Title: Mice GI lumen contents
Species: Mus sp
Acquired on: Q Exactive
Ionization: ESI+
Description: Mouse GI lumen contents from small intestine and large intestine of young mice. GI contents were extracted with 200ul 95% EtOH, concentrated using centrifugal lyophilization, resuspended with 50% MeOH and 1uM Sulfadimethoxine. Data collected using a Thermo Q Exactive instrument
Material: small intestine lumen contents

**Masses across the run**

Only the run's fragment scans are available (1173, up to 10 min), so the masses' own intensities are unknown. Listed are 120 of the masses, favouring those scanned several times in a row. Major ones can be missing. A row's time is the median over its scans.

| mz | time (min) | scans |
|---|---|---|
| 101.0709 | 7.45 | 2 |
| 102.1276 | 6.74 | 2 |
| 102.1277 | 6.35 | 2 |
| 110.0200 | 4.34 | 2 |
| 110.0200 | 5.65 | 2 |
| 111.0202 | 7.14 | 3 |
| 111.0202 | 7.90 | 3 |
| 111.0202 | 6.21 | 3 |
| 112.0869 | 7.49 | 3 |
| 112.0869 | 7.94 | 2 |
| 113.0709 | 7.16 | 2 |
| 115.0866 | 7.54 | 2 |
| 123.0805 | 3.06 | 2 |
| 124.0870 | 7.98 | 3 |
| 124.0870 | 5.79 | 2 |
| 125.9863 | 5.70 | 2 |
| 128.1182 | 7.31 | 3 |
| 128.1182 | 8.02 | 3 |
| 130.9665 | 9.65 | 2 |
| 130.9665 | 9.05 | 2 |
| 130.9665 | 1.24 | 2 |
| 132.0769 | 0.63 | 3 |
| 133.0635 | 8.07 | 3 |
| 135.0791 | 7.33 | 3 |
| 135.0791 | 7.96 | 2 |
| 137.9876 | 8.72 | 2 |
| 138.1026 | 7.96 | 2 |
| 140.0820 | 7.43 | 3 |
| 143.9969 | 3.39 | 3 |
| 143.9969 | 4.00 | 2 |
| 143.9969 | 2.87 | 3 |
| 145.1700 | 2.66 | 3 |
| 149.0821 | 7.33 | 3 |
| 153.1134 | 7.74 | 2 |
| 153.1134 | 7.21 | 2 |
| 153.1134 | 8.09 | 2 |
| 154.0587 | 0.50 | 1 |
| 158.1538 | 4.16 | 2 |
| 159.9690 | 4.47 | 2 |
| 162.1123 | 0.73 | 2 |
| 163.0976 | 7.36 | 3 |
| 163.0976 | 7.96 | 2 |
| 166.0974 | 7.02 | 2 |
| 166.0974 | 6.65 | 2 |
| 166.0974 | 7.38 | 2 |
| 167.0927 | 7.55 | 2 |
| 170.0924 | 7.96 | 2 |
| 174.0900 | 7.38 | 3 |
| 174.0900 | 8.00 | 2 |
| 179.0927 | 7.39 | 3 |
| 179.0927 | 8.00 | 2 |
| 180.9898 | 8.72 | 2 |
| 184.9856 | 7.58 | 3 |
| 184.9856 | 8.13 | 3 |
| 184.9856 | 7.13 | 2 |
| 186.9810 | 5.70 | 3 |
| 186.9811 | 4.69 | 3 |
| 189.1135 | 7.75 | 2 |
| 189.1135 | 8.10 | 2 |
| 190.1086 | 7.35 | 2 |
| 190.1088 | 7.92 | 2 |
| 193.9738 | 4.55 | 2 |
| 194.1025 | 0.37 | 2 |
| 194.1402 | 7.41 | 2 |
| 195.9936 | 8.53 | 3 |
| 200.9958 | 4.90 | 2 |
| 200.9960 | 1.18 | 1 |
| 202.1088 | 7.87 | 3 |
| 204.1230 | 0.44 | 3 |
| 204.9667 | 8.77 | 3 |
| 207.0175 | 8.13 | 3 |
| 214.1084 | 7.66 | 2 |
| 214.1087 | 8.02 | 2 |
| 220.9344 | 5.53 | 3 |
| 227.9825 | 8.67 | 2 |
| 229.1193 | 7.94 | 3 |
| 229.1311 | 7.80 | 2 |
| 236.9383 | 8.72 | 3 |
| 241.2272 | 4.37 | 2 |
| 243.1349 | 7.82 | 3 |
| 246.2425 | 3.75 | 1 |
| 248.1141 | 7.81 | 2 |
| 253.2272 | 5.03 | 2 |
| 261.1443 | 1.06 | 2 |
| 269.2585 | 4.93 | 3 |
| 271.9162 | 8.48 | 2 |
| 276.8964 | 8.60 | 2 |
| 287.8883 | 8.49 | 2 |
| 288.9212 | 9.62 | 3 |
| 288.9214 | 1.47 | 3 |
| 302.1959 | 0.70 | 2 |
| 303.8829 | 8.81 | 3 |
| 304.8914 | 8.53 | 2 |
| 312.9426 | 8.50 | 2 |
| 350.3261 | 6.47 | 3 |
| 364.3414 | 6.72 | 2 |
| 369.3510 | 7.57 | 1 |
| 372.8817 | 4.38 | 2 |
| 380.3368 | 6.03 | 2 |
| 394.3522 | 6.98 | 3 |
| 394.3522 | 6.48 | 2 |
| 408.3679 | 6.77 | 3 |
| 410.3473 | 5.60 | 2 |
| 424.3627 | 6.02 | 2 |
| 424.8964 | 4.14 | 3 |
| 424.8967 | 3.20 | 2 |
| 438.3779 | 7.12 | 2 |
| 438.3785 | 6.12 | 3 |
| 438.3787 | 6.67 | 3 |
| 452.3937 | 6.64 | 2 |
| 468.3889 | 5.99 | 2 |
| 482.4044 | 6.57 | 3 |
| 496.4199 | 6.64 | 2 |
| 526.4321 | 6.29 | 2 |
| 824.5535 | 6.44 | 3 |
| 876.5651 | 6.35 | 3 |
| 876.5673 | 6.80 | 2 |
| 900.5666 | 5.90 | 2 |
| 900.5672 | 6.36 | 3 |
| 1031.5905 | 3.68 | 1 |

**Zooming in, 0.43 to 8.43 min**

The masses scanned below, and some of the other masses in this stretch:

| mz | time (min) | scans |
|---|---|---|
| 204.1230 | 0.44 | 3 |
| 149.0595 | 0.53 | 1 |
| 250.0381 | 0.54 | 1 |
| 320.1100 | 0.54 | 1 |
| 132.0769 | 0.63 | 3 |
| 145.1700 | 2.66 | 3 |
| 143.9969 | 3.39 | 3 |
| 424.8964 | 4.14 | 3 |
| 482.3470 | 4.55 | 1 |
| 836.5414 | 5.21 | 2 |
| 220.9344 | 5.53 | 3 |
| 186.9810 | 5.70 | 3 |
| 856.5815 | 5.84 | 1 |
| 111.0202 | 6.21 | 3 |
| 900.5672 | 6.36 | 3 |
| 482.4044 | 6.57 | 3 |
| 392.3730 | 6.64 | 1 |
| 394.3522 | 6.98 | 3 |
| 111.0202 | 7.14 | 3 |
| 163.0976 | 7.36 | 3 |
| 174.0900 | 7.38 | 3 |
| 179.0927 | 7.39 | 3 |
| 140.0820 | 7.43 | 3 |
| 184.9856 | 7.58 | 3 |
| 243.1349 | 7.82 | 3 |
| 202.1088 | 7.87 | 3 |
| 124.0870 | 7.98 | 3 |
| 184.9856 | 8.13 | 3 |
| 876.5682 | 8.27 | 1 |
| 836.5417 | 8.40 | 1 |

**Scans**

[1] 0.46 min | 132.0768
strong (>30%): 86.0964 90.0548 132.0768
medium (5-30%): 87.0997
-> The ion is C4H10N3O2+. Some main peaks are unassigned, so the spectrum may be mixed.

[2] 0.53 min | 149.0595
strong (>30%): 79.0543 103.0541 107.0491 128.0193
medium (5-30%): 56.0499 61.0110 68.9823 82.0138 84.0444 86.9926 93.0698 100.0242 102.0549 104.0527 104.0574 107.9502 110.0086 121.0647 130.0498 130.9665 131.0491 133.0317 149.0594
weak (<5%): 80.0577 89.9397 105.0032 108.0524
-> Likely formula C9H8O2 ([M+H]+, ion C9H9O2+).

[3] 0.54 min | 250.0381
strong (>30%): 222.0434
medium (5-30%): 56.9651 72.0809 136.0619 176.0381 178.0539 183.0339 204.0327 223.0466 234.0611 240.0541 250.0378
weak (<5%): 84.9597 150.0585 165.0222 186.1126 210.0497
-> Probably not a sample metabolite as such: calcium adduct ion, CaC10H12NO4+. A better scan would help confirm this.

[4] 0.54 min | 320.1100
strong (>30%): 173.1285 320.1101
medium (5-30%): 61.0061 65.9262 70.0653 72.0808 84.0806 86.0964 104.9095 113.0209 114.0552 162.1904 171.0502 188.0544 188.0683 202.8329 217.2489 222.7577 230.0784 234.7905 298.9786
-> The ion is C14H19NNaO6+. A better scan would help confirm this.
Peak formulas, by exact mass: 320.1101: precursor; 230.0784: C11H13NNaO3+ (loss of C3H6O3); 188.0683: C9H11NNaO2+ (loss of C5H8O4); 188.0544: C7H10NO5+ (loss of C7H9NaO); 114.0552: C5H8NO2+; 113.0209: C3H6NaO3+; 86.0964: C5H12N+; 84.0806: C5H10N+; 72.0808: C4H10N+; 70.0653: C4H8N+

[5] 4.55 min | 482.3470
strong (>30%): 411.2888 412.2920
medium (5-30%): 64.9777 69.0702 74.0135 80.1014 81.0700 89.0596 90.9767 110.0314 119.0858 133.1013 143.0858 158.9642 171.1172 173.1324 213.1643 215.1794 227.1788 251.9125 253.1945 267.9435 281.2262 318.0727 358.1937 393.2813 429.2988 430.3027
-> Likely formula C27H44O6 ([M+NH4]+, ion C27H48NO6+). Likely class: Steroids and steroid derivatives. A better scan would help confirm this.
Candidates for C27H44O6 [M+NH4]+, with the chance of each: CC(CC=CC(CO)C(=O)O)C1CCC2C3C(O)CC4CC(O)CCC4(C)C3CC(O)C12C (0.28); CC(=CCCC(C)C1CCC2C3C(O)CC4CC(O)CC(O)C4(C)C3CC(O)C12C)C(=O)O (0.04); other (0.68)
Peak formulas, by exact mass: 429.2988: C27H41O4+ (loss of 2 H2O + NH3); 411.2888: C27H39O3+; 253.1945: C19H25+; 227.1788: C17H23+; 215.1794: C16H23+; 213.1643: C16H21+; 173.1324: C13H17+; 171.1172: C13H15+; 143.0858: C11H11+; 133.1013: C10H13+; 119.0858: C9H11+; 81.0700: C6H9+; 69.0702: C5H9+

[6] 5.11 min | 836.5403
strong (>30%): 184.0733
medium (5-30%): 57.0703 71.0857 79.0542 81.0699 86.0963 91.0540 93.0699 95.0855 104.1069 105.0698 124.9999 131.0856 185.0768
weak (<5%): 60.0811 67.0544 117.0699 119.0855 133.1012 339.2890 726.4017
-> Ion formula probably C46H79NO10P+. Likely class: Glycerophospholipids.
Peak formulas, by exact mass: 184.0733: C5H15NO4P+; 131.0856: C10H11+; 124.9999: C2H6O4P+; 119.0855: C9H11+; 117.0699: C9H9+; 105.0698: C8H9+; 104.1069: C5H14NO+; 95.0855: C7H11+; 93.0699: C7H9+; 91.0540: C7H7+; 86.0963: C5H12N+; 81.0699: C6H9+; 79.0542: C6H7+; 71.0857: C5H11+; 57.0703: C4H9+

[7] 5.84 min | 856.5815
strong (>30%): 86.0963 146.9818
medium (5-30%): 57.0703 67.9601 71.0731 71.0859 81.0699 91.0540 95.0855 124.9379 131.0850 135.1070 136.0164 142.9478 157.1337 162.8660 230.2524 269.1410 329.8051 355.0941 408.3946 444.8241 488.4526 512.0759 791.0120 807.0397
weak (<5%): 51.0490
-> Probably PC 40:6, C48H84NO8P, as [M+Na]+.
Peak formulas, by exact mass: 146.9818: C2H5NaO4P+; 131.0850: C10H11+; 95.0855: C7H11+; 91.0540: C7H7+; 86.0963: C5H12N+; 81.0699: C6H9+; 71.0859: C5H11+; 57.0703: C4H9+

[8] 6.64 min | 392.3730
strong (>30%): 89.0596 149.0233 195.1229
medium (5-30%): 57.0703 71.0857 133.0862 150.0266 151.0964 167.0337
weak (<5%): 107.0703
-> The ion is C22H50NO4+.

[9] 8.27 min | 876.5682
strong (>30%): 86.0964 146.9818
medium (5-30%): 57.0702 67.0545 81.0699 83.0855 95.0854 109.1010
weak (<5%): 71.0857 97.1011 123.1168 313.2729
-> Fragments with one fitting formula: 109.1010 C8H13+, 95.0854 C7H11+, 86.0964 C5H12N+, 83.0855 C6H11+, 81.0699 C6H9+, 67.0545 C5H7+, 57.0702 C4H9+. Formula: undetermined. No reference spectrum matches.

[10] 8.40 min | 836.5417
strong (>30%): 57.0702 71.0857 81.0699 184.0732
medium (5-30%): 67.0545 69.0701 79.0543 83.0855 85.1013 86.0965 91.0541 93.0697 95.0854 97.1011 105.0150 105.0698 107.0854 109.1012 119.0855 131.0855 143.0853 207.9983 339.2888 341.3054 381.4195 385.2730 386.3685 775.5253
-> Likely formula C46H78NO10P ([M+H]+, ion C46H79NO10P+). Likely class: Glycerophospholipids.
Peak formulas, by exact mass: 775.5253: C45H76O8P+ (loss of CH3NO2); 385.2730: C25H37O3+; 341.3054: C21H41O3+; 339.2888: C21H39O3+; 184.0732: C5H15NO4P+; 143.0853: C11H11+; 131.0855: C10H11+; 119.0855: C9H11+; 109.1012: C8H13+; 107.0854: C8H11+; 105.0698: C8H9+; 97.1011: C7H13+; 95.0854: C7H11+; 93.0697: C7H9+; 91.0541: C7H7+; 86.0965: C5H12N+; 85.1013: C6H13+; 83.0855: C6H11+; 81.0699: C6H9+; 79.0543: C6H7+; 71.0857: C5H11+; 69.0701: C5H9+; 67.0545: C5H7+; 57.0702: C4H9+

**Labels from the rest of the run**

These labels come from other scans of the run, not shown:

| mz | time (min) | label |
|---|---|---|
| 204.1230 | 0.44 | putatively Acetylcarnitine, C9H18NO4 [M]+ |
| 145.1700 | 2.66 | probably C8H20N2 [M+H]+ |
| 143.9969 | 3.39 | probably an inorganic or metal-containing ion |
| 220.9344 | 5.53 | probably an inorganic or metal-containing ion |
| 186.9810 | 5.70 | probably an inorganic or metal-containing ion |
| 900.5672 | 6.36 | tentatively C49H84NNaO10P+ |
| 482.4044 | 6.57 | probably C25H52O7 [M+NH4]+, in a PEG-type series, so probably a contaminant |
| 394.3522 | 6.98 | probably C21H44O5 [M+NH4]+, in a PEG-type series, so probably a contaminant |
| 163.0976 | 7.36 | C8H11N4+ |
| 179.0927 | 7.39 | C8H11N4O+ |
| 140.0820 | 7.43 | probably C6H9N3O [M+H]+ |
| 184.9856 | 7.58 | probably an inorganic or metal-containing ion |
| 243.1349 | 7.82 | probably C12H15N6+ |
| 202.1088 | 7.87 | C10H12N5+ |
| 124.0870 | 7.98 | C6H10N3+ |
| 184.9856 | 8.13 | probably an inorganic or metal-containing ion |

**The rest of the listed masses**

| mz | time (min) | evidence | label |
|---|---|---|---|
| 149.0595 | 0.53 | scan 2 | probably C9H8O2 [M+H]+ |
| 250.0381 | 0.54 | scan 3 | probably a calcium adduct ion |
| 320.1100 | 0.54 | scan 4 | probably C14H19NNaO6+ |
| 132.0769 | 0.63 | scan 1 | probably C4H10N3O2+ (the spectrum may be mixed) |
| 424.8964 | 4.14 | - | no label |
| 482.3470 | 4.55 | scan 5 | probably C27H44O6 [M+NH4]+ |
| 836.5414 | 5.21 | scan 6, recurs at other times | tentatively C46H79NO10P+ (perhaps background, or a peak's tail) |
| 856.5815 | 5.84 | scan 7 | likely PC 40:6, C48H84NO8P [M+Na]+ |
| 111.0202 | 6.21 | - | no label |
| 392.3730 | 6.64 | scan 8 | probably C22H50NO4+ |
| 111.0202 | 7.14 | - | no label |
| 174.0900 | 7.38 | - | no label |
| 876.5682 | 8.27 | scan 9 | no label |
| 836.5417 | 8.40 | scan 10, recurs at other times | probably C46H78NO10P [M+H]+ (perhaps background, or a peak's tail) |